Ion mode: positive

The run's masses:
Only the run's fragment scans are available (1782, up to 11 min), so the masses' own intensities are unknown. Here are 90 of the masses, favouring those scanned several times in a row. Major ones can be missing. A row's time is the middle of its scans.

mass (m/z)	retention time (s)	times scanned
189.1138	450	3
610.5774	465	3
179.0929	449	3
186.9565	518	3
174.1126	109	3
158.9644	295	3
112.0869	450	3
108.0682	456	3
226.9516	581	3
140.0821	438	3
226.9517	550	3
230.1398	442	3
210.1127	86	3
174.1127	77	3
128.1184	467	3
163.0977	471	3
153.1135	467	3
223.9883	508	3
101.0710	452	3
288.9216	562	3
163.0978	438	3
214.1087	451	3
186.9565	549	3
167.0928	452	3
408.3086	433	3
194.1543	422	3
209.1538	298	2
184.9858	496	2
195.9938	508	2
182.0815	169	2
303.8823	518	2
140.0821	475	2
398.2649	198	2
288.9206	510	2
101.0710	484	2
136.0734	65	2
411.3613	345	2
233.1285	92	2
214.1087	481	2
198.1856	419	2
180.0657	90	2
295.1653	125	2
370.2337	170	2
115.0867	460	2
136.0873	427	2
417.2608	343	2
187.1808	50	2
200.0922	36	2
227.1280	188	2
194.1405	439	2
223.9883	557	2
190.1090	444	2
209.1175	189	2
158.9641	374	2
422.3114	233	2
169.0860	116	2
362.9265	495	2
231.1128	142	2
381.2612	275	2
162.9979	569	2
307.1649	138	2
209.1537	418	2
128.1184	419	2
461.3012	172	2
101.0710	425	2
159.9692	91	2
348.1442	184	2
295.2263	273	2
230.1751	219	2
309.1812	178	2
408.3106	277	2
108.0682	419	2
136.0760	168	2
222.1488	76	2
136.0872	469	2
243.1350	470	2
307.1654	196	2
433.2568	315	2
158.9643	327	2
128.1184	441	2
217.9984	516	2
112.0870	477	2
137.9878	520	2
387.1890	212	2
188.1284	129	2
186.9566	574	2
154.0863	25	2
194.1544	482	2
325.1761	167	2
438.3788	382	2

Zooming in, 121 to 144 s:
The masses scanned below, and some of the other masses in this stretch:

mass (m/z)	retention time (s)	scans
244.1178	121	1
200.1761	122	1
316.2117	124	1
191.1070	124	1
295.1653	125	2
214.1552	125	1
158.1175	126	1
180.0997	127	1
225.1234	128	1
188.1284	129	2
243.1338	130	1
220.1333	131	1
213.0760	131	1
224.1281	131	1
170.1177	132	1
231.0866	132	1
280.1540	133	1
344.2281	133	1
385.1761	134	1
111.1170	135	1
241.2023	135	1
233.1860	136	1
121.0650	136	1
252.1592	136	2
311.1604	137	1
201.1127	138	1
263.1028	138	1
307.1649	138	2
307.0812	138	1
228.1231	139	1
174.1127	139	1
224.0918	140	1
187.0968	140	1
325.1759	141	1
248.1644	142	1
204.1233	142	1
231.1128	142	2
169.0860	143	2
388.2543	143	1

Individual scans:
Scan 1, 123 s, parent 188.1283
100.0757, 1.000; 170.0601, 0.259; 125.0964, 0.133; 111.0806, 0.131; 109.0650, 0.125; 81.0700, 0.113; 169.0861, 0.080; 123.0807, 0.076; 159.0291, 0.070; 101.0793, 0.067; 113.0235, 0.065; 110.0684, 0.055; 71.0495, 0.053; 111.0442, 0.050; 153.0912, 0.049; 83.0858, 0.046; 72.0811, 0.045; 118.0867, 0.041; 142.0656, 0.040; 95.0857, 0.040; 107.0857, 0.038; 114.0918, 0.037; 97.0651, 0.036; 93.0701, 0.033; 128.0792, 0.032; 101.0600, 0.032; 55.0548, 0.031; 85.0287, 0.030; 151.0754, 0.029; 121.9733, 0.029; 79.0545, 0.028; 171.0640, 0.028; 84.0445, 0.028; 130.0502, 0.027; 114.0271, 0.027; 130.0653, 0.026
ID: The ion is C9H18NO3+. (p = 1.00).
Annotated peaks:
  71.0495: C4H7O+ (C5H11NO2 lost)
  72.0811: C4H10N+ (C5H8O3 lost)
  81.0700: C6H9+ (C3H9NO3 lost)
  83.0858: C6H11+ (C3H7NO3 lost)
  95.0857: C7H11+ (C2H7NO3 lost)
  100.0757: C5H10NO+ (C4H8O2 lost)
  109.0650: C7H9O+
  111.0442: C6H7O2+
  111.0806: C7H11O+ (C2H7NO2 lost)
  118.0867: C5H12NO2+ (C4H6O lost)
  123.0807: C8H11O+
  125.0964: C8H13O+ (CH5NO2 lost)
  153.0912: C9H13O2+ (H2O + NH3 lost)

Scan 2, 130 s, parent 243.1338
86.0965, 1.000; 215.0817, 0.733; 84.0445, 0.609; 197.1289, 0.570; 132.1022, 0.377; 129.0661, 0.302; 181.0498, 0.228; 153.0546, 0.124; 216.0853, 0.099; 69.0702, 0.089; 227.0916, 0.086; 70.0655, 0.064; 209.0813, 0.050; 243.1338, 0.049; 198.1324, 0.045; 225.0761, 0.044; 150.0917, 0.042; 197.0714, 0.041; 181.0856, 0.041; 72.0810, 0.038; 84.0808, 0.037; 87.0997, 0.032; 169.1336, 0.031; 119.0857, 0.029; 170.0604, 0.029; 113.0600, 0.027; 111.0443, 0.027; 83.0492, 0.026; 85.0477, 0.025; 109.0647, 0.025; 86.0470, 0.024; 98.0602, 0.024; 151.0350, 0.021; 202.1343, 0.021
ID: The ion is C11H19N2O4+. (p = 1.00).
Annotated peaks:
  69.0702: C5H9+ (C6H10N2O4 lost)
  70.0655: C4H8N+ (C7H11NO4 lost)
  84.0445: C4H6NO+ (C7H13NO3 lost)
  86.0965: C5H12N+ (C6H7NO4 lost)
  129.0661: C5H9N2O2+ (C6H10O2 lost)
  132.1022: C6H14NO2+ (C5H5NO2 lost)
  150.0917: C9H12NO+ (C2H7NO3 lost)
  153.0546: C8H9O3+ (C3H10N2O lost)
  181.0856: C10H13O3+ (CH6N2O lost)
  197.1289: C10H17N2O2+ (CH2O2 lost)
  243.1338: C11H19N2O4+ (precursor)

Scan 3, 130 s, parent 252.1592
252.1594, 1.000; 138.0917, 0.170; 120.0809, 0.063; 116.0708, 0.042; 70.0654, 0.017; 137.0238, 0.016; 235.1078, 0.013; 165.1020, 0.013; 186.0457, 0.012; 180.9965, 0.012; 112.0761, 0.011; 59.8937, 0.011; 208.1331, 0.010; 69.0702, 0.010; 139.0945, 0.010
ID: The ion is C14H22NO3+. (p = 0.99).
Possible structures (probability):
  0.23 9-Hydroxyisohexenoylretronecine, CC(C)=CCC(=O)OCC1=CCN2CCC(O)C12 as [M+H]+
  0.04 Retrohoustine, CC(C)C(C)(O)C(=O)OCC1=CCN2CCC(O)C12 as [M+H-H2O]+
  0.73 not listed
Annotated peaks:
  69.0702: C5H9+ (C9H13NO3 lost)
  70.0654: C4H8N+ (C10H14O3 lost)
  112.0761: C6H10NO+ (C8H12O2 lost)
  116.0708: C5H10NO2+ (C9H12O lost)
  120.0809: C8H10N+ (C6H12O3 lost)
  137.0238: C7H5O3+ (C7H17N lost)
  138.0917: C8H12NO+ (C6H10O2 lost)
  208.1331: C12H18NO2+ (C2H4O lost)
  252.1594: C14H22NO3+ (precursor)

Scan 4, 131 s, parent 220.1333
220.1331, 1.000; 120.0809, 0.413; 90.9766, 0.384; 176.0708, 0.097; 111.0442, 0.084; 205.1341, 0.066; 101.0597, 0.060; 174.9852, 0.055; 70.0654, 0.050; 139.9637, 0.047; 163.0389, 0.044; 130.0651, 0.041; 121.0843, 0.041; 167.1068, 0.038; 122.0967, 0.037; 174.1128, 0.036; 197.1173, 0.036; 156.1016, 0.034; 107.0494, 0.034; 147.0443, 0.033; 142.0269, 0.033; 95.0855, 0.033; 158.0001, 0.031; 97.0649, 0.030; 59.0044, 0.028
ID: Ion C13H18NO2+, likely [M+H]+ of C13H17NO2; structure open. (p = 0.79).
Annotated peaks:
  70.0654: C4H8N+ (C9H10O2 lost)
  95.0855: C7H11+ (C6H7NO2 lost)
  97.0649: C6H9O+ (C7H9NO lost)
  101.0597: C5H9O2+ (C8H9N lost)
  107.0494: C7H7O+ (C6H11NO lost)
  111.0442: C6H7O2+ (C7H11N lost)
  120.0809: C8H10N+ (C5H8O2 lost)
  122.0967: C8H12N+ (C5H6O2 lost)
  130.0651: C9H8N+ (C4H10O2 lost)
  147.0443: C9H7O2+ (C4H11N lost)
  156.1016: C8H14NO2+ (C5H4 lost)
  167.1068: C10H15O2+ (C3H3N lost)
  176.0708: C10H10NO2+ (C3H8 lost)
  220.1331: C13H18NO2+ (precursor)

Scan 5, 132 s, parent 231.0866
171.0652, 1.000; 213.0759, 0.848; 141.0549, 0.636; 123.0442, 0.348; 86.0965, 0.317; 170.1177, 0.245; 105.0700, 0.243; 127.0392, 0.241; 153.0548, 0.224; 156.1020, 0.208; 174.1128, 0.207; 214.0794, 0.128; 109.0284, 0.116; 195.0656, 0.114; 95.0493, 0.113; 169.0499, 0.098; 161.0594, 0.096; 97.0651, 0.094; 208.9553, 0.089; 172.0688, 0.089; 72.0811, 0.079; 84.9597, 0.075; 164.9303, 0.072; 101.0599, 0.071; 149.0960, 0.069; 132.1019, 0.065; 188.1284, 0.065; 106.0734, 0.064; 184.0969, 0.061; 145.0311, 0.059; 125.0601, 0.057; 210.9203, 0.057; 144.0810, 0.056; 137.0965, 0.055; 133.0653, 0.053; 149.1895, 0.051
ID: Mass differences fit H2O to 213.0759, 2 H2O to 195.0656, C2H4O2 to 171.0652. Low-mass fragments fit 171.0652 C8H11O4+, 169.0499 C8H9O4+, 153.0548 C8H9O3+, 141.0549 C7H9O3+, 127.0392 C6H7O3+, 125.0601 C7H9O2+, 123.0442 C7H7O2+, 109.0284 C6H5O2+, 101.0599 C5H9O2+, 97.0651 C6H9O+, 95.0493 C6H7O+, 72.0811 C4H10N+.

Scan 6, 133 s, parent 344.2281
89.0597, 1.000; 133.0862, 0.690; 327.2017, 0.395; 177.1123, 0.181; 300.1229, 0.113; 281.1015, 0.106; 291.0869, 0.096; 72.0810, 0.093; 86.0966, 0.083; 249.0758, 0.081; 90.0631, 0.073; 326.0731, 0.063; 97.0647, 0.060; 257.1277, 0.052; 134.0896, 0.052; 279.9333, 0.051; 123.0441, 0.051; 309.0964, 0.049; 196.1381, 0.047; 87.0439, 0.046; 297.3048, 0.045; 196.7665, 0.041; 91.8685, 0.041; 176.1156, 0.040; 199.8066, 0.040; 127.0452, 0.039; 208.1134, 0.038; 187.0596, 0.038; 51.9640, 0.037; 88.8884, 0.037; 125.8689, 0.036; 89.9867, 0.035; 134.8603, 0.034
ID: [M+NH4]+ of C14H30O8: heptaethylene glycol, OCCOCCOCCOCCOCCOCCOCCO. (p = 0.91).
Possible structures for C14H30O8 [M+NH4]+ (probability):
  0.91 heptaethylene glycol, OCCOCCOCCOCCOCCOCCOCCO
  0.09 not listed
Annotated peaks:
  87.0439: C4H7O2+
  89.0597: C4H9O2+ (*CCOCCO)
  97.0647: C6H9O+
  123.0441: C7H7O2+
  133.0862: C6H13O3+ (*CCOCCOCCO)
  177.1123: C8H17O4+ (*CCOCCOCCOCCO)
  327.2017: C14H31O8+ (NH3 lost)

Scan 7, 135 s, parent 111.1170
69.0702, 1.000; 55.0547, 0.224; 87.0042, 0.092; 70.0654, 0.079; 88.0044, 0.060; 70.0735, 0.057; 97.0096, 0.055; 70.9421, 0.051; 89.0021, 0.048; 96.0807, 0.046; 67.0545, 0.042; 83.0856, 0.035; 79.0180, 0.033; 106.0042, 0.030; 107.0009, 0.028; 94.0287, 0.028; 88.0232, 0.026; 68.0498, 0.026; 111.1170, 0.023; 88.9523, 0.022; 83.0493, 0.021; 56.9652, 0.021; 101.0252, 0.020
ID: The ion is C8H15+. (p = 0.99).
Annotated peaks:
  55.0547: C4H7+ (C4H8 lost)
  67.0545: C5H7+ (C3H8 lost)
  69.0702: C5H9+ (C3H6 lost)
  111.1170: C8H15+ (precursor)

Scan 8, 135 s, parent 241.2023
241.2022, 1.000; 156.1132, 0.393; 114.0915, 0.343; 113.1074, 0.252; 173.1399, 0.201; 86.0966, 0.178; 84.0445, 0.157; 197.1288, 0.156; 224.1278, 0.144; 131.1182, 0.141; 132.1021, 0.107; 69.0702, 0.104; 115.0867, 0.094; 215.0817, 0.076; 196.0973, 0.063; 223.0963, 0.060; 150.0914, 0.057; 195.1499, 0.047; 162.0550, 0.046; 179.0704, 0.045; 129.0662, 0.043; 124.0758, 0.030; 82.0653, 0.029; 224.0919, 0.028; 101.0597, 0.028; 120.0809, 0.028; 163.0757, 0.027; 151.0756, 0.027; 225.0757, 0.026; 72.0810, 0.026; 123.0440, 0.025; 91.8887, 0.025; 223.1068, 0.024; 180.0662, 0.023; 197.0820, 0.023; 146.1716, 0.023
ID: Ion C12H25N4O+, likely [M+H]+ of C12H24N4O; structure open. (p = 0.85).
Possible structures for C12H24N4O [M+H]+ (probability):
  0.53 CC(=O)NCCCCNC(N)=NCC=C(C)C
  0.13 CC(=O)NCCCCN(CC=C(C)C)C(=N)N
  0.03 CC(=O)NCCCCN(C=NN)CC=C(C)C
  0.31 not listed
Annotated peaks:
  69.0702: C5H9+ (C7H16N4O lost)
  72.0810: C4H10N+ (C8H15N3O lost)
  82.0653: C5H8N+ (C7H17N3O lost)
  84.0445: C4H6NO+ (C8H19N3 lost)
  86.0966: C5H12N+ (C7H13N3O lost)
  113.1074: C6H13N2+ (C6H12N2O lost)
  114.0915: C6H12NO+ (C6H13N3 lost)
  115.0867: C5H11N2O+ (C7H14N2 lost)
  120.0809: C8H10N+
  124.0758: C7H10NO+ (C5H15N3 lost)
  131.1182: C6H15N2O+ (C6H10N2 lost)
  156.1132: C7H14N3O+ (C5H11N lost)
  173.1399: C7H17N4O+ (C5H8 lost)
  195.1499: C11H19N2O+ (CH6N2 lost)
  241.2022: C12H25N4O+ (precursor)

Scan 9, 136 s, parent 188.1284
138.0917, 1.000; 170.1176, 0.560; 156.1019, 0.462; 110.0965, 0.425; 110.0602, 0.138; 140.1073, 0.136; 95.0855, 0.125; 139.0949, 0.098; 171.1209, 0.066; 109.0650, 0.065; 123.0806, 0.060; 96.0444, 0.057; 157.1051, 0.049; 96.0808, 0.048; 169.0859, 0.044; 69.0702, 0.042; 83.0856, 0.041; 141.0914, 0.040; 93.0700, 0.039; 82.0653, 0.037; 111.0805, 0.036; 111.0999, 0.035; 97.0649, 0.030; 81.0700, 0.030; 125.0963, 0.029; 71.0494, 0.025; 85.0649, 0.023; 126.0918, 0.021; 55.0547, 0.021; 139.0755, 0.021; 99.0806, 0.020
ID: The ion is C9H18NO3+. (p = 1.00).
Annotated peaks:
  69.0702: C5H9+ (C4H9NO3 lost)
  83.0856: C6H11+ (C3H7NO3 lost)
  95.0855: C7H11+ (C2H7NO3 lost)
  96.0444: C5H6NO+
  96.0808: C6H10N+ (C3H8O3 lost)
  109.0650: C7H9O+
  110.0602: C6H8NO+
  110.0965: C7H12N+ (C2H6O3 lost)
  123.0806: C8H11O+
  138.0917: C8H12NO+
  140.1073: C8H14NO+ (CH4O2 lost)
  141.0914: C8H13O2+ (CH5NO lost)
  156.1019: C8H14NO2+ (CH4O lost)
  170.1176: C9H16NO2+ (H2O lost)

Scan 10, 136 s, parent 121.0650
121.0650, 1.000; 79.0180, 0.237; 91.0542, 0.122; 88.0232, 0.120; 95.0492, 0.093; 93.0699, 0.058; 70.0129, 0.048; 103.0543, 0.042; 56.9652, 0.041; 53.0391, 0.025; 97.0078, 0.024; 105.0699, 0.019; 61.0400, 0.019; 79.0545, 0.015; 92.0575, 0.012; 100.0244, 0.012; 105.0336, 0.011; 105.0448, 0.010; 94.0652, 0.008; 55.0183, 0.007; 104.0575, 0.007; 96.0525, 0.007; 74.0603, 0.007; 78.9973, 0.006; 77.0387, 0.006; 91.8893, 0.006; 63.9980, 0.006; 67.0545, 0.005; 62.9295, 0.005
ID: The ion is C8H9O+. (p = 0.97).
Annotated peaks:
  53.0391: C4H5+ (C4H4O lost)
  79.0180: C5H3O+ (C3H6 lost)
  79.0545: C6H7+ (C2H2O lost)
  91.0542: C7H7+ (CH2O lost)
  93.0699: C7H9+ (CO lost)
  95.0492: C6H7O+ (C2H2 lost)
  103.0543: C8H7+ (H2O lost)
  105.0336: C7H5O+ (CH4 lost)
  121.0650: C8H9O+ (precursor)

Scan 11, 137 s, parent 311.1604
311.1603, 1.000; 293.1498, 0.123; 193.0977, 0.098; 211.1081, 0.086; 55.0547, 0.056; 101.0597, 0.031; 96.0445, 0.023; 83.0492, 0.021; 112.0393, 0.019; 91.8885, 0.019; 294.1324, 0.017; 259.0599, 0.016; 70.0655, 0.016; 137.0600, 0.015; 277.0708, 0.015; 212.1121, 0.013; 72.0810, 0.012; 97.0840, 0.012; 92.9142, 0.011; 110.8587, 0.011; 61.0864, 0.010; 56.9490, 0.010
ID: Ion formula probably C15H23N2O5+. (p = 0.68).
Possible structures for C15H22N2O5 [M+H]+ (probability):
  0.31 5-[[3-(4-carboxybutoxy)-2-pyridinyl]amino]pentanoic acid, O=C(O)CCCCNc1ncccc1OCCCCC(=O)O
  0.03 O=C(O)CCCCN(CCCCC(=O)O)c1ncccc1O (in silico)
  0.66 not listed
Annotated peaks:
  55.0547: C4H7+
  70.0655: C4H8N+
  72.0810: C4H10N+
  83.0492: C5H7O+
  96.0445: C5H6NO+
  101.0597: C5H9O2+
  112.0393: C5H6NO2+ (C10H17NO3 lost)
  137.0600: C8H9O2+ (C7H14N2O3 lost)
  193.0977: C10H13N2O2+ (C5H10O3 lost)
  211.1081: C10H15N2O3+ (C5H8O2 lost)
  293.1498: C15H21N2O4+ (H2O lost)
  311.1603: C15H23N2O5+ (precursor)

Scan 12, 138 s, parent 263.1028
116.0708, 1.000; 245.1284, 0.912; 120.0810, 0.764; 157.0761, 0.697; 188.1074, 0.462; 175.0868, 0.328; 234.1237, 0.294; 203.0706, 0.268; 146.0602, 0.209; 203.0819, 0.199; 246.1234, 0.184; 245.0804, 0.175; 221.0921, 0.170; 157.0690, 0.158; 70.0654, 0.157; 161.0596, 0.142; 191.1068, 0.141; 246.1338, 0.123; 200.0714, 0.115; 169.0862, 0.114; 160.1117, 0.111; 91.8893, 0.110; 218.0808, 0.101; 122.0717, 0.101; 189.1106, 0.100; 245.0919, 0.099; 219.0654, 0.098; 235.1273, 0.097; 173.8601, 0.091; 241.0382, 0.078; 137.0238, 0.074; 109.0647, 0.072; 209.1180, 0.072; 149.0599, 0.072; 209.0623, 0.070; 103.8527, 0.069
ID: Ion formula probably C13H15N2O4+. (p = 0.58).
Possible structures (probability):
  0.07 O=C(O)CC1NC(=O)C(Cc2ccccc2)NC1=O as [M+H]+
  0.05 Asp-Phe, NC(CC(=O)O)C(=O)NC(Cc1ccccc1)C(=O)O as [M+H-H2O]+
  0.88 not listed
Annotated peaks:
  70.0654: C4H8N+ (C9H7NO4 lost)
  109.0647: C7H9O+ (C6H6N2O3 lost)
  116.0708: C5H10NO2+ (C8H5NO2 lost)
  120.0810: C8H10N+ (C5H5NO4 lost)
  137.0238: C7H5O3+ (C6H10N2O lost)
  146.0602: C9H8NO+ (C4H7NO3 lost)
  149.0599: C9H9O2+ (C4H6N2O2 lost)
  157.0761: C10H9N2+ (C3H6O4 lost)
  160.1117: C11H14N+ (C2HNO4 lost)
  161.0596: C10H9O2+ (C3H6N2O2 lost)
  169.0862: C9H13O3+ (C4H2N2O lost)
  175.0868: C10H11N2O+ (C3H4O3 lost)
  188.1074: C12H14NO+ (CHNO3 lost)
  191.1068: C12H15O2+ (CN2O2 lost)
  200.0714: C12H10NO2+ (CH5NO2 lost)
  203.0706: C12H11O3+ (CH4N2O lost)
  203.0819: C11H11N2O2+ (C2H4O2 lost)
  218.0808: C12H12NO3+ (CH3NO lost)
  219.0654: C12H11O4+ (CH4N2 lost)
  221.0921: C11H13N2O3+ (C2H2O lost)
  245.0919: C13H13N2O3+ (H2O lost)

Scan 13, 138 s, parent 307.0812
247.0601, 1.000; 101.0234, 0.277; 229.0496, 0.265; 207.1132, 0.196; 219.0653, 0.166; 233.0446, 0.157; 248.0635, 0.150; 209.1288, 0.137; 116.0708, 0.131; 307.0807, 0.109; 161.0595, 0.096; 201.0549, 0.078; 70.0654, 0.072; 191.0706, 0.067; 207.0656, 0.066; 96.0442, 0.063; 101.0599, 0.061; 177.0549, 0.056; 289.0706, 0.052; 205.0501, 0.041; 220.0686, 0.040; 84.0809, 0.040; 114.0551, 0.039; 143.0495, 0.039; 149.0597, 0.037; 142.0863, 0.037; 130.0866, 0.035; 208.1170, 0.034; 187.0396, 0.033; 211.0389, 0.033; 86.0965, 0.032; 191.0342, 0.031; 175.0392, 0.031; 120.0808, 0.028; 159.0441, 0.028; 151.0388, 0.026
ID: The ion is C15H15O7+. (p = 0.91).
Annotated peaks:
  101.0234: C4H5O3+
  101.0599: C5H9O2+
  161.0595: C10H9O2+ (C5H6O5 lost)
  177.0549: C10H9O3+ (C5H6O4 lost)
  191.0706: C11H11O3+ (C4H4O4 lost)
  201.0549: C12H9O3+ (C3H6O4 lost)
  205.0501: C11H9O4+ (C4H6O3 lost)
  207.0656: C11H11O4+ (C4H4O3 lost)
  219.0653: C12H11O4+ (C3H4O3 lost)
  229.0496: C13H9O4+ (C2H6O3 lost)
  233.0446: C12H9O5+ (C3H6O2 lost)
  247.0601: C13H11O5+ (C2H4O2 lost)
  289.0706: C15H13O6+ (H2O lost)
  307.0807: C15H15O7+ (precursor)

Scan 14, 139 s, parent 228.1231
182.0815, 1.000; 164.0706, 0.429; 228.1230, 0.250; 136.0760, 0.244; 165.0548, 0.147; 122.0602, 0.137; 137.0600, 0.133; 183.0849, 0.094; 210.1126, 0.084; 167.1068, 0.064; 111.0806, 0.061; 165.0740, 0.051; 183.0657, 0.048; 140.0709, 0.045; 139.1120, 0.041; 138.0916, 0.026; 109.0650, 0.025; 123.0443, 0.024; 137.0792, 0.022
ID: The ion is C11H18NO4+. (p = 1.00).
Annotated peaks:
  111.0806: C7H11O+ (C4H7NO3 lost)
  122.0602: C7H8NO+ (C4H10O3 lost)
  136.0760: C8H10NO+ (C3H8O3 lost)
  137.0600: C8H9O2+ (C3H9NO2 lost)
  139.1120: C9H15O+ (C2H3NO3 lost)
  140.0709: C7H10NO2+ (C4H8O2 lost)
  164.0706: C9H10NO2+
  165.0548: C9H9O3+
  167.1068: C10H15O2+ (CH3NO2 lost)
  182.0815: C9H12NO3+ (C2H6O lost)
  183.0657: C9H11O4+ (C2H7N lost)
  210.1126: C11H16NO3+ (H2O lost)
  228.1230: C11H18NO4+ (precursor)

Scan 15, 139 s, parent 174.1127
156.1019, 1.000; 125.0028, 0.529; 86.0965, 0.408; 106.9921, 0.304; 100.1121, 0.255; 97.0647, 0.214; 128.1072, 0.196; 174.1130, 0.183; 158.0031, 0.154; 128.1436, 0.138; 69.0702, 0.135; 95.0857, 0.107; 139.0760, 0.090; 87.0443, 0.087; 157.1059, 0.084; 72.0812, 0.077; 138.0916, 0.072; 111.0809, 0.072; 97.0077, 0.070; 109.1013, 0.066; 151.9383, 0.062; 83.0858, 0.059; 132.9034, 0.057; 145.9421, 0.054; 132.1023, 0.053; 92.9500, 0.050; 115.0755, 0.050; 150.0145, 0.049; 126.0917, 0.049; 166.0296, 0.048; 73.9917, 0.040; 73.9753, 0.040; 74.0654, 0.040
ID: Ion C8H16NO3+, likely [M+H]+ of C8H15NO3; structure open. (p = 0.94).
Possible structures for C8H15NO3 [M+H]+ (probability):
  0.08 N-acetyl-l-leucine, CC(=O)NC(CC(C)C)C(=O)O
  0.04 acetyl (2S,3S)-2-amino-3-methylpentanoate, CCC(C)C(N)C(=O)OC(C)=O
  0.04 N-Acetyl-allo-isoleucine, CCC(C)C(NC(C)=O)C(=O)O
  0.03 N-acetyl-d-norleucine, CCCCC(NC(C)=O)C(=O)O
  0.81 not listed
Annotated peaks:
  69.0702: C5H9+ (C3H7NO3 lost)
  72.0812: C4H10N+ (C4H6O3 lost)
  83.0858: C6H11+ (C2H5NO3 lost)
  86.0965: C5H12N+ (C3H4O3 lost)
  87.0443: C4H7O2+ (C4H9NO lost)
  95.0857: C7H11+ (CH5NO3 lost)
  97.0647: C6H9O+ (C2H7NO2 lost)
  100.1121: C6H14N+ (C2H2O3 lost)
  111.0809: C7H11O+ (CH5NO2 lost)
  115.0755: C6H11O2+ (C2H5NO lost)
  126.0917: C7H12NO+ (CH4O2 lost)
  128.1072: C7H14NO+ (CH2O2 lost)
  132.1023: C6H14NO2+ (C2H2O lost)
  138.0916: C8H12NO+ (2 H2O lost)
  139.0760: C8H11O2+ (H2O + NH3 lost)
  156.1019: C8H14NO2+ (H2O lost)
  174.1130: C8H16NO3+ (precursor)

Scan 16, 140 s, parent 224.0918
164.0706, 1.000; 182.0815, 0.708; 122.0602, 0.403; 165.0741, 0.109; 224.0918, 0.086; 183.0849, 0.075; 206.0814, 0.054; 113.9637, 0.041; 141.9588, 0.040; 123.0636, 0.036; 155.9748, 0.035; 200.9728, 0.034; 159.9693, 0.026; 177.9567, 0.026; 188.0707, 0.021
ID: Ion C11H14NO4+, likely [M+H]+ of C11H13NO4; structure open. (p = 0.99).
Possible structures for C11H13NO4 [M+H]+ (probability):
  0.26 3-(3-acetamido-4-hydroxyphenyl)propanoic acid, CC(=O)Nc1cc(CCC(=O)O)ccc1O
  0.74 not listed
Annotated peaks:
  122.0602: C7H8NO+ (C4H6O3 lost)
  164.0706: C9H10NO2+ (C2H4O2 lost)
  182.0815: C9H12NO3+ (C2H2O lost)
  206.0814: C11H12NO3+ (H2O lost)
  224.0918: C11H14NO4+ (precursor)

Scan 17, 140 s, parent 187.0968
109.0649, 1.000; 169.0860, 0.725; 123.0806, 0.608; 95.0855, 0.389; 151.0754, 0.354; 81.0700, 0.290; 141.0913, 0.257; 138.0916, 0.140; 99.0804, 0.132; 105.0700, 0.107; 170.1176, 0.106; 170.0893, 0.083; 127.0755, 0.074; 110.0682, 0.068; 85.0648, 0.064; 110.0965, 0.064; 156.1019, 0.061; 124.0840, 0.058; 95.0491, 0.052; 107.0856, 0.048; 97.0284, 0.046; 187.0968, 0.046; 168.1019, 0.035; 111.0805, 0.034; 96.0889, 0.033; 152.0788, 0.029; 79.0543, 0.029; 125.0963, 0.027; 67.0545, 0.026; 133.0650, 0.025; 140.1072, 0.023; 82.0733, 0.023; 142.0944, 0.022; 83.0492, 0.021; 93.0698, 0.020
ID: Ion C9H15O4+, likely [M+H]+ of C9H14O4; structure open. (p = 0.73).
Annotated peaks:
  81.0700: C6H9+ (C3H6O4 lost)
  85.0648: C5H9O+ (C4H6O3 lost)
  95.0491: C6H7O+ (C3H8O3 lost)
  95.0855: C7H11+ (C2H4O4 lost)
  97.0284: C5H5O2+ (C4H10O2 lost)
  99.0804: C6H11O+ (C3H4O3 lost)
  105.0700: C8H9+
  107.0856: C8H11+ (CH4O4 lost)
  109.0649: C7H9O+ (C2H6O3 lost)
  123.0806: C8H11O+ (CH2O2 + H2O lost)
  127.0755: C7H11O2+ (C2H4O2 lost)
  141.0913: C8H13O2+ (CH2O2 lost)
  151.0754: C9H11O2+ (2 H2O lost)
  169.0860: C9H13O3+ (H2O lost)
  187.0968: C9H15O4+ (precursor)

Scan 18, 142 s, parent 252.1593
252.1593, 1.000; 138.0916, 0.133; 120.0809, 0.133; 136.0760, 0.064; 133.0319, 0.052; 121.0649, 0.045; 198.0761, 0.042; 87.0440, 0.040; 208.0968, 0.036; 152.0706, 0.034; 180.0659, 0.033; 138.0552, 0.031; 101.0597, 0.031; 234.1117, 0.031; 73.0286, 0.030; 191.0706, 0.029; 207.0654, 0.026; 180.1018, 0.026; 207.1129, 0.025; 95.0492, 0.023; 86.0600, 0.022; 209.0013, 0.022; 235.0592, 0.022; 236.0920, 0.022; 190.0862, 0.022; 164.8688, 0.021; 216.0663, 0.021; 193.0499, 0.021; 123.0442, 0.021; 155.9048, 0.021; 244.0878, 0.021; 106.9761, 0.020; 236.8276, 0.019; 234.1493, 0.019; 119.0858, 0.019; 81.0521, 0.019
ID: Ion C14H22NO3+, likely [M+H]+ of C14H21NO3; structure open. (p = 0.72).
Annotated peaks:
  73.0286: C3H5O2+ (C11H17NO lost)
  86.0600: C4H8NO+ (C10H14O2 lost)
  87.0440: C4H7O2+ (C10H15NO lost)
  95.0492: C6H7O+ (C8H15NO2 lost)
  101.0597: C5H9O2+ (C9H13NO lost)
  119.0858: C9H11+ (C5H11NO3 lost)
  120.0809: C8H10N+ (C6H12O3 lost)
  121.0649: C8H9O+ (C6H13NO2 lost)
  123.0442: C7H7O2+ (C7H15NO lost)
  136.0760: C8H10NO+ (C6H12O2 lost)
  138.0552: C7H8NO2+ (C7H14O lost)
  138.0916: C8H12NO+ (C6H10O2 lost)
  152.0706: C8H10NO2+ (C6H12O lost)
  180.0659: C9H10NO3+ (C5H12 lost)
  180.1018: C10H14NO2+ (C4H8O lost)
  190.0862: C11H12NO2+
  208.0968: C11H14NO3+ (C3H8 lost)
  234.1493: C14H20NO2+ (H2O lost)
  252.1593: C14H22NO3+ (precursor)

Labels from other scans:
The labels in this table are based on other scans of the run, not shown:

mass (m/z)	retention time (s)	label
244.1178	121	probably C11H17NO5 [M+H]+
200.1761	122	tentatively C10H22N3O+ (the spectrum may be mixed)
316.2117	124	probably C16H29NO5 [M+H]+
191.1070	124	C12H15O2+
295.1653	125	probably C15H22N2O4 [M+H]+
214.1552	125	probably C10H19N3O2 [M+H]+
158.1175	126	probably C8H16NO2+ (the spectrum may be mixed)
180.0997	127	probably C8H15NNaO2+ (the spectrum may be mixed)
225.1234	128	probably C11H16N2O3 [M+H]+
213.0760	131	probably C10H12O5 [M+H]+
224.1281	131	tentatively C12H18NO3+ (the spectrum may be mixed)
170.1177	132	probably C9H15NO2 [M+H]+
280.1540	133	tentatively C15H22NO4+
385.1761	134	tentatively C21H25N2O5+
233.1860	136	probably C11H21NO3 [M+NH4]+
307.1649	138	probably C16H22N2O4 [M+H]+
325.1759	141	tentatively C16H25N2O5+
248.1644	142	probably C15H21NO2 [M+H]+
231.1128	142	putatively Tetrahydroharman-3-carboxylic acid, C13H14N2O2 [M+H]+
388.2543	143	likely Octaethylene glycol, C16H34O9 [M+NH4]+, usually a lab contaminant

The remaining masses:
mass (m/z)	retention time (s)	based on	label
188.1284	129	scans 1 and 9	C9H18NO3+
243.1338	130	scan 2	C11H19N2O4+
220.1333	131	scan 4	probably C13H17NO2 [M+H]+
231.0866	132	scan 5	unassigned
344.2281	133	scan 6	heptaethylene glycol, C14H30O8 [M+NH4]+, usually a lab contaminant
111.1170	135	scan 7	C8H15+
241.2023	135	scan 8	probably C12H24N4O [M+H]+
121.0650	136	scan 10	C8H9O+
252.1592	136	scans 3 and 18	probably C14H21NO3 [M+H]+
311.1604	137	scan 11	tentatively C15H23N2O5+
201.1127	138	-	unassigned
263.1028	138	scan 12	tentatively C13H15N2O4+
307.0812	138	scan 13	C15H15O7+
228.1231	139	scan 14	C11H18NO4+
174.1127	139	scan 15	probably C8H15NO3 [M+H]+
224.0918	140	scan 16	probably C11H13NO4 [M+H]+
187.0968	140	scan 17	probably C9H14O4 [M+H]+
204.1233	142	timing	probably [M+NH4]+ of the molecule that gives 187.0968 (C9H14O4)
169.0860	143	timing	probably [M+H-H2O]+ of the molecule that gives 187.0968 (C9H14O4)

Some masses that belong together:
- At 140 s, 3 masses probably come from one molecule, C9H14O4: 187.0968 [M+H]+, 204.1233 [M+NH4]+ and 169.0860 [M+H-H2O]+.